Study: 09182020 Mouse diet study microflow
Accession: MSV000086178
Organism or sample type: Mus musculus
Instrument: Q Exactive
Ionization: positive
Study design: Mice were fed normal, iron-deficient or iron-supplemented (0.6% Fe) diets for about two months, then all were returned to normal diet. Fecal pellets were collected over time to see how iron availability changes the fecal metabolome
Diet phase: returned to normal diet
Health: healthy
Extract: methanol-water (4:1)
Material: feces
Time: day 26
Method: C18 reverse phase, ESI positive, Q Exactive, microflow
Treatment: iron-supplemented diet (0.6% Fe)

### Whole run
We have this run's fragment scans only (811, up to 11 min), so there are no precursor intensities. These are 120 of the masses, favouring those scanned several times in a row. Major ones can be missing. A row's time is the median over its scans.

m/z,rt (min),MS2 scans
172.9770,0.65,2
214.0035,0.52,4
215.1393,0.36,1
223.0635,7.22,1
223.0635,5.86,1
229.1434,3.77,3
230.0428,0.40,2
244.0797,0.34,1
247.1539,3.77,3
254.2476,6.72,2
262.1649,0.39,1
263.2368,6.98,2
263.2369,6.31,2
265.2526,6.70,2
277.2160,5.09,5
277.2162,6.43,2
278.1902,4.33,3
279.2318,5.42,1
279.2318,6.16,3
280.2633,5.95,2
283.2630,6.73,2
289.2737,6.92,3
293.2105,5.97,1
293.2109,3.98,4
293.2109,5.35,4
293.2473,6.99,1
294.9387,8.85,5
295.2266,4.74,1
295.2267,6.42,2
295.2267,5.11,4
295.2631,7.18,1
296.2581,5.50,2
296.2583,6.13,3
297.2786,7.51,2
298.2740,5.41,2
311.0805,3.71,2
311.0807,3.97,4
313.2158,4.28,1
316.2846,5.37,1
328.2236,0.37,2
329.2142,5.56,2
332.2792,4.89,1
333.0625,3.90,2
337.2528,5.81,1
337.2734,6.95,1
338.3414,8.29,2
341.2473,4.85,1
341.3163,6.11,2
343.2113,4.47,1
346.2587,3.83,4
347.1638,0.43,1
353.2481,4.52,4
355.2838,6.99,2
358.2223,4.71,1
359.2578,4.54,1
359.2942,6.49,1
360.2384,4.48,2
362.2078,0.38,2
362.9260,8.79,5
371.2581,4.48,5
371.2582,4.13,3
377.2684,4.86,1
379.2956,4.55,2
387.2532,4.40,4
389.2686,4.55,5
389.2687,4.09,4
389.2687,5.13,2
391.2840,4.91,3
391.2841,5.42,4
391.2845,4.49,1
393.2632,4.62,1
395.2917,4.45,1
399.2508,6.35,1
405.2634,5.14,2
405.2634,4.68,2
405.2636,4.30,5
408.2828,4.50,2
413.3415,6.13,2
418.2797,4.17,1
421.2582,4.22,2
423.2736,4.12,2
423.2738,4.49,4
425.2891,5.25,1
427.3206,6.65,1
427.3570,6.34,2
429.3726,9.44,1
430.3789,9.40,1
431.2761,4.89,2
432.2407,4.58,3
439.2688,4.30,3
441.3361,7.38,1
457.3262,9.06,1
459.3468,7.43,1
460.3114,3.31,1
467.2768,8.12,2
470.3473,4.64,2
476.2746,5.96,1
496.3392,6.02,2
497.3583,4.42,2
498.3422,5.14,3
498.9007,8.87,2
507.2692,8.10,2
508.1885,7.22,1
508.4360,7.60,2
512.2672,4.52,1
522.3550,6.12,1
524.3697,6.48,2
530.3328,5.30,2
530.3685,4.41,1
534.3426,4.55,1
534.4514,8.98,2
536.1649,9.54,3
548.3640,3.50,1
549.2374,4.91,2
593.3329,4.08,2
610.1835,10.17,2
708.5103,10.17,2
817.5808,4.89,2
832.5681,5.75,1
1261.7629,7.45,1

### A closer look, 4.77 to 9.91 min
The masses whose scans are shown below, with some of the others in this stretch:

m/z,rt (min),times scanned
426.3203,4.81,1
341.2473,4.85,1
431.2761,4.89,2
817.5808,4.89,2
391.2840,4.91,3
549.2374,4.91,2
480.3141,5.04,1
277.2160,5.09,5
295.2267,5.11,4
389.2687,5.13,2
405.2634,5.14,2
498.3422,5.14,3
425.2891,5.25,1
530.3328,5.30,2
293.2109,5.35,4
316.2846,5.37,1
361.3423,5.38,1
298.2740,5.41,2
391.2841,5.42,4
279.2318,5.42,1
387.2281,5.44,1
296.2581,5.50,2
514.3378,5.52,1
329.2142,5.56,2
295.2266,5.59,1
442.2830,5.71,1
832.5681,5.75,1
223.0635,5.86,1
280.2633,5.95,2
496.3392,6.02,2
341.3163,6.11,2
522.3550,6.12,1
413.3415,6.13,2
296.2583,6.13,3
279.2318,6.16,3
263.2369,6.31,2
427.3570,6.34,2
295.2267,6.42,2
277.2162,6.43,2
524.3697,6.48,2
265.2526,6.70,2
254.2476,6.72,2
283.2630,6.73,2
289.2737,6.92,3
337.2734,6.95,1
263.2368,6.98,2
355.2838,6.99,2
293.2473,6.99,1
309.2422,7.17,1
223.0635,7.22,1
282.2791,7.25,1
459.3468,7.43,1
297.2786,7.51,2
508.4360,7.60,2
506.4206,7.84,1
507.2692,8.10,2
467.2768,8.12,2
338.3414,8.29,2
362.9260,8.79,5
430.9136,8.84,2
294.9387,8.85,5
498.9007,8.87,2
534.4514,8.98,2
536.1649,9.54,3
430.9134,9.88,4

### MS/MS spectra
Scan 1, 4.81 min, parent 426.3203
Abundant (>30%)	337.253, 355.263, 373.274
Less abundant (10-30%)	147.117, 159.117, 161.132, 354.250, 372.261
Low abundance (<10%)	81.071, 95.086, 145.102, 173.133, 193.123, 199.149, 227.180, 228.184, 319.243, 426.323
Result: [M+NH4]+ of C24H40O5, probably Muricholic acid, CC(CCC(=O)O)C1CCC2C3C(O)C(O)C4CC(O)CCC4(C)C3CCC12C. Estimated probability 0.71. Likely class: Steroids and steroid derivatives.
Peak formulas, by exact mass: 81.071 C6H9+ | 95.086 C7H11+ | 145.102 C11H13+ | 147.117 C11H15+ | 159.117 C12H15+ | 161.132 C12H17+ | 173.133 C13H17+ | 193.123 C12H17O2+ | 199.149 C15H19+ | 227.180 C17H23+ | 337.253 C24H33O+ | 355.263 C24H35O2+ | 373.274 C24H37O3+ (loss of 2 H2O + NH3) | 426.323 C24H44NO5+ precursor
Chance of each structure for C24H40O5 [M+NH4]+: Muricholic acid, CC(CCC(=O)O)C1CCC2C3C(O)C(O)C4CC(O)CCC4(C)C3CCC12C 71% | CC(CCC(=O)O)C1CCC2C3C(O)CC4CC(O)CCC4(C)C3C(O)CC12C 5% | something else 24%

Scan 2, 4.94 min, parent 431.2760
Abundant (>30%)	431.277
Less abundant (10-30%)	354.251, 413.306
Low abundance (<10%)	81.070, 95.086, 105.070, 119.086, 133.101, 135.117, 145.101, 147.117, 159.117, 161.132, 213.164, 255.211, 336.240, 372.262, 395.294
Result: Comes out with scan 1, and the two masses fit one molecule, C24H40O5, as [M+NH4]+ there and [M+Na]+ here. That would make the ion C24H40NaO5+.
Peak formulas, by exact mass: 81.070 C6H9+ | 95.086 C7H11+ | 105.070 C8H9+ | 119.086 C9H11+ | 133.101 C10H13+ | 145.101 C11H13+ | 147.117 C11H15+ | 159.117 C12H15+ | 161.132 C12H17+ | 213.164 C16H21+ | 255.211 C19H27+ | 431.277 C24H40NaO5+ precursor
Chance of each structure for C24H40O5 [M+Na]+: CC(C(=O)OCCO)C1CCC2C3C(O)CC4CC(O)CCC4(C)C3CCC12C 15% | something else 85%

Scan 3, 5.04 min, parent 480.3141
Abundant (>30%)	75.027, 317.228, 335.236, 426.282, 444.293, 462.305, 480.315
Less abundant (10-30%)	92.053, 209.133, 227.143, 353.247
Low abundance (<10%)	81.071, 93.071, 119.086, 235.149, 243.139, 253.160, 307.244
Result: Tentatively CSCCNC(=O)CCC(C)C1CCC2C3C(=O)CC4CC(O)CCC4(C)C3CC(O)C12C or a related isomer (C27H45NO4S, [M+H]+). Estimated probability 0.52. Likely class: Steroids and steroid derivatives.
Peak formulas, by exact mass: 75.027 C3H7S+ | 81.071 C6H9+ | 92.053 C3H10NS+ | 93.071 C7H9+ | 119.086 C9H11+ | 209.133 C16H17+ | 227.143 C16H19O+ | 235.149 C18H19+ | 243.139 C16H19O2+ | 253.160 C18H21O+ | 317.228 C24H29+ | 426.282 C24H42O4S+• | 444.293 C27H42NO2S+ (loss of 2 H2O) | 462.305 C27H44NO3S+ (loss of H2O) | 480.315 C27H46NO4S+ precursor
Chance of each structure for C27H45NO4S [M+H]+: CSCCNC(=O)CCC(C)C1CCC2C3C(=O)CC4CC(O)CCC4(C)C3CC(O)C12C 32% | something else 68%

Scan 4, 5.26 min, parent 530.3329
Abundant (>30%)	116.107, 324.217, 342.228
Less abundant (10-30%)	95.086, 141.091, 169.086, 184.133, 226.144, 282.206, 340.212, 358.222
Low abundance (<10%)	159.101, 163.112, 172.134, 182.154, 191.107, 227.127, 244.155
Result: Best ion formula, uncertain: C27H48NO9+. Estimated probability 0.56.
Peak formulas, by exact mass: 95.086 C7H11+ | 116.107 C6H14NO+ | 141.091 C8H13O2+ | 159.101 C8H15O3+ | 163.112 C11H15O+ | 169.086 C9H13O3+ | 172.134 C9H18NO2+ | 182.154 C11H20NO+ | 184.133 C10H18NO2+ | 191.107 C12H15O2+ | 226.144 C12H20NO3+ | 244.155 C12H22NO4+ | 282.206 C16H28NO3+ | 324.217 C18H30NO4+ | 340.212 C18H30NO5+ | 342.228 C18H32NO5+ | 358.222 C18H32NO6+

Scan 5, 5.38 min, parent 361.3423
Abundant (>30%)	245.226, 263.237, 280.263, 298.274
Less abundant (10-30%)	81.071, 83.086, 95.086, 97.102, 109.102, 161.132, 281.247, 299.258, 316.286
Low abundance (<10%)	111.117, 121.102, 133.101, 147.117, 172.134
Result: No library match. Ranked ion formulas (unconfirmed): C20H45N2O3+ 0.31. Precursor loses C2H7N to 316.286. Low-mass fragments fit 161.132 C12H17+, 147.117 C11H15+, 133.101 C10H13+, 111.117 C8H15+, 109.102 C8H13+, 97.102 C7H13+, 95.086 C7H11+, 83.086 C6H11+, 81.071 C6H9+.

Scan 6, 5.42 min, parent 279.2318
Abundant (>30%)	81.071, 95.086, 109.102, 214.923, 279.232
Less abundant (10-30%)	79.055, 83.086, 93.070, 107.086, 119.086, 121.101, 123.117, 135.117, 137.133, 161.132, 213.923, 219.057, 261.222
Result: Likely the lipid FA 18:3 (C18H30O2, [M+H]+). Estimated probability 0.81.
Peak formulas, by exact mass: 79.055 C6H7+ | 81.071 C6H9+ | 83.086 C6H11+ | 93.070 C7H9+ | 95.086 C7H11+ | 107.086 C8H11+ | 109.102 C8H13+ | 119.086 C9H11+ | 123.117 C9H15+ | 137.133 C10H17+ | 161.132 C12H17+ | 261.222 C18H29O+ (loss of H2O) | 279.232 C18H31O2+ precursor

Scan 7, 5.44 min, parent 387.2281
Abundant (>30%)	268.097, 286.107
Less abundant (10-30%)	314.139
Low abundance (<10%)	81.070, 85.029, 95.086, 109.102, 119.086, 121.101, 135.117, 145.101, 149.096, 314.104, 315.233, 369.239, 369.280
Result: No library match. Ranked ion formulas (unconfirmed): C22H31N2O4+ 0.35.

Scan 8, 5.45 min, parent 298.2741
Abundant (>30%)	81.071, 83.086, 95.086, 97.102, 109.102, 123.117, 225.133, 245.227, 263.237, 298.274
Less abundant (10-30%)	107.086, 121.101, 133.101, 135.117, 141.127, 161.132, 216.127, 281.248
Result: The ion is C18H36NO2+. Estimated probability 1.00. Likely class: Fatty Acyls.
Peak formulas, by exact mass: 81.071 C6H9+ | 83.086 C6H11+ | 95.086 C7H11+ | 97.102 C7H13+ | 107.086 C8H11+ | 109.102 C8H13+ | 123.117 C9H15+ | 133.101 C10H13+ | 141.127 C9H17O+ | 161.132 C12H17+ | 245.227 C18H29+ (loss of 2 H2O + NH3) | 263.237 C18H31O+ (loss of H2O + NH3) | 281.248 C18H33O2+ (loss of NH3) | 298.274 C18H36NO2+ precursor

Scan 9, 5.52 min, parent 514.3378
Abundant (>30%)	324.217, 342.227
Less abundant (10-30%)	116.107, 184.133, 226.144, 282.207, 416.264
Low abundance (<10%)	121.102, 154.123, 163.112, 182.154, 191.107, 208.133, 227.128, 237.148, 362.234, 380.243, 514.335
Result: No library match. Ranked ion formulas (unconfirmed): C27H48NO8+ 0.71. If C27H48NO8+: peaks explained: 416.264 C21H38NO7+, 380.243 C21H34NO5+, 342.227 C18H32NO5+, 324.217 C18H30NO4+, 282.207 C16H28NO3+, 227.128 C12H19O4+, 226.144 C12H20NO3+, 208.133 C12H18NO2+, 191.107 C12H15O2+, 184.133 C10H18NO2+, 182.154 C11H20NO+, 163.112 C11H15O+, 154.123 C9H16NO+, 116.107 C6H14NO+.

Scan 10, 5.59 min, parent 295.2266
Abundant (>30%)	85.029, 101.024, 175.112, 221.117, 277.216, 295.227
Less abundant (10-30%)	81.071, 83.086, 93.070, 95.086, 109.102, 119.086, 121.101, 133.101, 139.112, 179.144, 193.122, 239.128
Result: Likely formula C18H30O3 ([M+H]+, ion C18H31O3+). A better scan would help confirm this. Estimated probability 0.83.
Peak formulas, by exact mass: 81.071 C6H9+ | 83.086 C6H11+ | 85.029 C4H5O2+ | 93.070 C7H9+ | 95.086 C7H11+ | 101.024 C4H5O3+ | 109.102 C8H13+ | 119.086 C9H11+ | 133.101 C10H13+ | 139.112 C9H15O+ | 179.144 C12H19O+ | 277.216 C18H29O2+ (loss of H2O) | 295.227 C18H31O3+ precursor

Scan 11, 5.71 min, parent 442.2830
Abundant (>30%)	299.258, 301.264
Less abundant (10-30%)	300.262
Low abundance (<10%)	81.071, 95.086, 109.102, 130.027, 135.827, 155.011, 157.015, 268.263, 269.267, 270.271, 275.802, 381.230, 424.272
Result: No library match. Ranked ion formulas (unconfirmed): C22H41N3O4P+ 0.14. Precursor loses C2H8NO4P to 301.264. Low-mass fragments fit 95.086 C7H11+, 81.071 C6H9+.

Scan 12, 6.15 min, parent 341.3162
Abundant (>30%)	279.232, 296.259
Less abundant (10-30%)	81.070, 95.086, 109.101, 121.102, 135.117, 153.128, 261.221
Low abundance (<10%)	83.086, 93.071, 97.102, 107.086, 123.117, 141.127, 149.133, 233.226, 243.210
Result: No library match. Ranked ion formulas (unconfirmed): C20H41N2O2+ 0.39. Precursor loses C2H7N to 296.259. Low-mass fragments fit 153.128 C10H17O+, 141.127 C9H17O+, 123.117 C9H15+, 109.101 C8H13+, 107.086 C8H11+, 95.086 C7H11+, 93.071 C7H9+, 83.086 C6H11+, 81.070 C6H9+.

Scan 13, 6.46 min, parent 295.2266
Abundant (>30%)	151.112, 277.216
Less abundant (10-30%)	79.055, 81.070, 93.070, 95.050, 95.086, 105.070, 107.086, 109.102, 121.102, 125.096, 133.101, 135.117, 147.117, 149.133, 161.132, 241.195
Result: Likely formula C18H30O3 ([M+H]+, ion C18H31O3+). Estimated probability 0.97. Likely class: Fatty Acyls.
Peak formulas, by exact mass: 79.055 C6H7+ | 81.070 C6H9+ | 93.070 C7H9+ | 95.050 C6H7O+ | 95.086 C7H11+ | 105.070 C8H9+ | 107.086 C8H11+ | 109.102 C8H13+ | 125.096 C8H13O+ | 133.101 C10H13+ | 147.117 C11H15+ | 149.133 C11H17+ | 151.112 C10H15O+ | 161.132 C12H17+ | 241.195 C18H25+ (loss of 3 H2O) | 277.216 C18H29O2+ (loss of H2O)

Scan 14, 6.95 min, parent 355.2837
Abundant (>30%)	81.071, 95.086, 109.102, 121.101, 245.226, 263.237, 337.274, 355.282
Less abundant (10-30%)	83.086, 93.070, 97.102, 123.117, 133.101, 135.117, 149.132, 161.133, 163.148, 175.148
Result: C21H38O4, seen as [M+H]+: MG 18:2. Double-bond position and branching are not determined. Class: monoacylglycerol.
Peak formulas, by exact mass: 81.071 C6H9+ | 83.086 C6H11+ | 93.070 C7H9+ | 95.086 C7H11+ | 97.102 C7H13+ | 109.102 C8H13+ | 123.117 C9H15+ | 133.101 C10H13+ | 149.132 C11H17+ | 161.133 C12H17+ | 163.148 C12H19+ | 175.148 C13H19+ | 245.226 C18H29+ | 263.237 C18H31O+ (loss of C3H8O3) | 337.274 C21H37O3+ (loss of H2O) | 355.282 C21H39O4+ precursor

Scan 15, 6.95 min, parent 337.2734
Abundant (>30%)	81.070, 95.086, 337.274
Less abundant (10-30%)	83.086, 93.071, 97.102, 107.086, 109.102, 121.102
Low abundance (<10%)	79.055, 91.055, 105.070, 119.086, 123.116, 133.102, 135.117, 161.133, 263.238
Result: Elutes with scan 14, and the two masses fit one molecule, C21H38O4, as [M+H]+ there and [M+H-H2O]+ here. A weak lead: MG 18:2, C21H38O4, [M+H-H2O]+. Estimated probability 0.58.
Peak formulas, by exact mass: 79.055 C6H7+ | 81.070 C6H9+ | 83.086 C6H11+ | 91.055 C7H7+ | 93.071 C7H9+ | 95.086 C7H11+ | 97.102 C7H13+ | 105.070 C8H9+ | 107.086 C8H11+ | 109.102 C8H13+ | 119.086 C9H11+ | 123.116 C9H15+ | 133.102 C10H13+ | 161.133 C12H17+ | 263.238 C18H31O+ (loss of C3H6O2) | 337.274 C21H37O3+ precursor

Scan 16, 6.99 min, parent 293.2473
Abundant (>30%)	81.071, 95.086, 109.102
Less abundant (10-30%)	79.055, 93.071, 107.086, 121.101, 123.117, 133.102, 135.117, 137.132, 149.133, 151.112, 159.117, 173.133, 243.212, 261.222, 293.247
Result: A weak lead: FA 18:3 methyl ester, C19H32O2, [M+H]+. Estimated probability 0.57.
Peak formulas, by exact mass: 79.055 C6H7+ | 81.071 C6H9+ | 93.071 C7H9+ | 95.086 C7H11+ | 107.086 C8H11+ | 109.102 C8H13+ | 123.117 C9H15+ | 133.102 C10H13+ | 137.132 C10H17+ | 149.133 C11H17+ | 151.112 C10H15O+ | 159.117 C12H15+ | 243.212 C18H27+ | 261.222 C18H29O+ (loss of CH4O) | 293.247 C19H33O2+ precursor

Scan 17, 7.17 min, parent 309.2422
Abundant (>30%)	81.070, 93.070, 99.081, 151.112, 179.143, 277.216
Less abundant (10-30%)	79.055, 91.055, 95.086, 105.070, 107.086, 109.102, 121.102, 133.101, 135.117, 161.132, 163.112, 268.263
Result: Likely the lipid FA 18:3;O methyl ester (C19H32O3, [M+H]+). Estimated probability 0.72.
Peak formulas, by exact mass: 79.055 C6H7+ | 81.070 C6H9+ | 91.055 C7H7+ | 93.070 C7H9+ | 95.086 C7H11+ | 99.081 C6H11O+ | 105.070 C8H9+ | 107.086 C8H11+ | 109.102 C8H13+ | 133.101 C10H13+ | 151.112 C10H15O+ | 161.132 C12H17+ | 163.112 C11H15O+ | 179.143 C12H19O+ | 277.216 C18H29O2+ (loss of CH4O)

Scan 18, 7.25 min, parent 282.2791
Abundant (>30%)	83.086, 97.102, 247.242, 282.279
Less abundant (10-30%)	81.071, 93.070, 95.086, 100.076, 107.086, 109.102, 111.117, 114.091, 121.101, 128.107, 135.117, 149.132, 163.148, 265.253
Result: A weak lead: FA 18:1 amide, C18H35NO, [M+H]+. Estimated probability 0.52.
Peak formulas, by exact mass: 81.071 C6H9+ | 83.086 C6H11+ | 93.070 C7H9+ | 95.086 C7H11+ | 97.102 C7H13+ | 100.076 C5H10NO+ | 107.086 C8H11+ | 109.102 C8H13+ | 111.117 C8H15+ | 114.091 C6H12NO+ | 128.107 C7H14NO+ | 149.132 C11H17+ | 247.242 C18H31+ (loss of H2O + NH3) | 265.253 C18H33O+ (loss of NH3) | 282.279 C18H36NO+ precursor

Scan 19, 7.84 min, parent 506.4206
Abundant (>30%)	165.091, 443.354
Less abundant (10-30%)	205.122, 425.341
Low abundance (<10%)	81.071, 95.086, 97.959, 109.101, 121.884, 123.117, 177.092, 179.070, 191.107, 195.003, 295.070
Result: Best ion formula, uncertain: C31H56NO4+. Estimated probability 0.62.
Peak formulas, by exact mass: 81.071 C6H9+ | 95.086 C7H11+ | 109.101 C8H13+ | 123.117 C9H15+ | 165.091 C10H13O2+ | 177.092 C11H13O2+ | 179.070 C10H11O3+ | 191.107 C12H15O2+ | 205.122 C13H17O2+ | 443.354 C29H47O3+
Chance of each structure for C31H52O4 [M+NH4]+: CCOC(=O)C(C)CCCC(C)CCCC(C)CCCC1(C)CCc2c(C)c(O)c(C)c(C)c2O1 (in silico) 16% | something else 84%

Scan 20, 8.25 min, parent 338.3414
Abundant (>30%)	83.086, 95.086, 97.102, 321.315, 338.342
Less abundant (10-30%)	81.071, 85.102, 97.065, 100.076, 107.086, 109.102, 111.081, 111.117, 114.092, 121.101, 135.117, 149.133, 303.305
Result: Likely formula C22H43NO ([M+H]+, ion C22H44NO+). Estimated probability 0.98. Likely class: Fatty Acyls.
Peak formulas, by exact mass: 81.071 C6H9+ | 83.086 C6H11+ | 85.102 C6H13+ | 95.086 C7H11+ | 97.065 C6H9O+ | 97.102 C7H13+ | 100.076 C5H10NO+ | 107.086 C8H11+ | 109.102 C8H13+ | 111.081 C7H11O+ | 111.117 C8H15+ | 114.092 C6H12NO+ | 149.133 C11H17+ | 303.305 C22H39+ (loss of H2O + NH3) | 338.342 C22H44NO+ precursor

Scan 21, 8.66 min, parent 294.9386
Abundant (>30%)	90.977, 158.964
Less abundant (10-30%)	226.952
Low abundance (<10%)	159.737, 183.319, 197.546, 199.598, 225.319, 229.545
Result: Likely salt cluster ion. Estimated probability 0.80.

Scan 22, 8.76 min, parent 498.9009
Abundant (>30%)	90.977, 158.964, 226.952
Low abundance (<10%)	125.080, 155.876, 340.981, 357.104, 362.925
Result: Likely salt cluster ion. Estimated probability 0.96.

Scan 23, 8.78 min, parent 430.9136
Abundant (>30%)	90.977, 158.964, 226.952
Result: Likely salt cluster ion. Estimated probability 0.84.

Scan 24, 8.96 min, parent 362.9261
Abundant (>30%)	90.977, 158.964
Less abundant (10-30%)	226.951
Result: Likely salt cluster ion. Estimated probability 0.80.

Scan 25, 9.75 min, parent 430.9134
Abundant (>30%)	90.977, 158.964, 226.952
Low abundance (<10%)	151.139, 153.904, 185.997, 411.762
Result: Likely salt cluster ion. Estimated probability 0.84.

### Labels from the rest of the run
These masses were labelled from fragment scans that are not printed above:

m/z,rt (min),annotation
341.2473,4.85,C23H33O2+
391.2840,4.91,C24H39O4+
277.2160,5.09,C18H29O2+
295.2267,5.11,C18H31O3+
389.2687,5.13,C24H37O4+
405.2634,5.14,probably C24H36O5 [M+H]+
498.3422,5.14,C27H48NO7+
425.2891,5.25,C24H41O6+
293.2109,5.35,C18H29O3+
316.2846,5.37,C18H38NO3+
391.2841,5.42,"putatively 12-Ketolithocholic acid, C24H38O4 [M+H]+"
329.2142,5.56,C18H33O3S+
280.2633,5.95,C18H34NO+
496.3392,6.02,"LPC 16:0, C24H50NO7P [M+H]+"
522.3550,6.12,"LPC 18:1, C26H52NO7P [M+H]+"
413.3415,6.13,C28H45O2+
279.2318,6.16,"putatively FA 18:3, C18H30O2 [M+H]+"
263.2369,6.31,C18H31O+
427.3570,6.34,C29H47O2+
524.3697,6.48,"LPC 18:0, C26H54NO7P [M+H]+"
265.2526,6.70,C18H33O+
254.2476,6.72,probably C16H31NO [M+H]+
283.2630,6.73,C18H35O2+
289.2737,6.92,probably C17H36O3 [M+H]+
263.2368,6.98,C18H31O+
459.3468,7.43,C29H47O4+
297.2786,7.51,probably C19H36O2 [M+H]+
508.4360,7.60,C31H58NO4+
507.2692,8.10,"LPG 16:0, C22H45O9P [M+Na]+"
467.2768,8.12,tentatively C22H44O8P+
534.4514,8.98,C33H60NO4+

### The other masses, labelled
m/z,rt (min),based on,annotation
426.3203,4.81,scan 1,"likely Muricholic acid, C24H40O5 [M+NH4]+"
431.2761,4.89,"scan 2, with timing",probably [M+Na]+ of the molecule that gives 426.3203 (likely Muricholic acid)
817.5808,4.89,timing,probably [2M+H]+ of the molecule that gives 426.3203 (likely Muricholic acid)
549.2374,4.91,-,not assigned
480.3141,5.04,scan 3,"tentatively CSCCNC(=O)CCC(C)C1CCC2C3C(=O)CC4CC(O)CCC4(C)C3CC(O)C12C or an isomer, C27H45NO4S [M+H]+"
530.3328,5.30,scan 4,tentatively C27H48NO9+
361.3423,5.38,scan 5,not assigned
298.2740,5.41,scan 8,C18H36NO2+
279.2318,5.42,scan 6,"likely FA 18:3, C18H30O2 [M+H]+"
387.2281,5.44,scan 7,not assigned
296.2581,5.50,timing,probably [M+NH4]+ of the molecule that gives 279.2318 (likely FA 18:3)
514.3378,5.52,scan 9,not assigned
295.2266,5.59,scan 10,probably C18H30O3 [M+H]+
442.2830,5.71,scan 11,not assigned
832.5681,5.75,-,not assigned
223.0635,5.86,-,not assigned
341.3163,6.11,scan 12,not assigned
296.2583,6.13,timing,probably [M+NH4]+ of the molecule that gives 279.2318 (putatively FA 18:3)
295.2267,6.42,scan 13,probably C18H30O3 [M+H]+
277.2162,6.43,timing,probably [M+H-H2O]+ of the molecule that gives 295.2267 (C18H30O3)
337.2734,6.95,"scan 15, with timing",probably [M+H-H2O]+ of the molecule that gives 355.2838 (putatively MG 18:2)
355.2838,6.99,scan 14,"putatively MG 18:2, C21H38O4 [M+H]+"
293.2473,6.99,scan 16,"tentatively FA 18:3 methyl ester, C19H32O2 [M+H]+"
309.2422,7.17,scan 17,"likely FA 18:3;O methyl ester, C19H32O3 [M+H]+"
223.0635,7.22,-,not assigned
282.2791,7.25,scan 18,"tentatively FA 18:1 amide, C18H35NO [M+H]+, usually a lab contaminant"
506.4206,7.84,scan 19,tentatively C31H56NO4+
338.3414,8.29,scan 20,probably C22H43NO [M+H]+
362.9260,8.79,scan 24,probably a salt cluster ion
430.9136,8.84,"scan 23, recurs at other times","probably a salt cluster ion (perhaps background, or a peak's tail)"
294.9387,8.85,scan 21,probably a salt cluster ion
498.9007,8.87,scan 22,probably a salt cluster ion
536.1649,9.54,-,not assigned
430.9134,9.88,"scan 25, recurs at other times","probably a salt cluster ion (perhaps background, or a peak's tail)"

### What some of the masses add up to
- At 4.81 min, 3 masses probably come from one molecule, likely Muricholic acid (C24H40O5): 426.3203 [M+NH4]+, 431.2761 [M+Na]+ and 817.5808 [2M+H]+.
- At 5.42 min, 2 masses probably come from one molecule, likely FA 18:3 (C18H30O2): 279.2318 [M+H]+ and 296.2581 [M+NH4]+.
- At 6.16 min, 2 masses probably come from one molecule, putatively FA 18:3 (C18H30O2): 279.2318 [M+H]+ and 296.2583 [M+NH4]+.
- At 6.42 min, 2 masses probably come from one molecule, C18H30O3: 295.2267 [M+H]+ and 277.2162 [M+H-H2O]+.
- At 6.99 min, 2 masses probably come from one molecule, putatively MG 18:2 (C21H38O4): 355.2838 [M+H]+ and 337.2734 [M+H-H2O]+.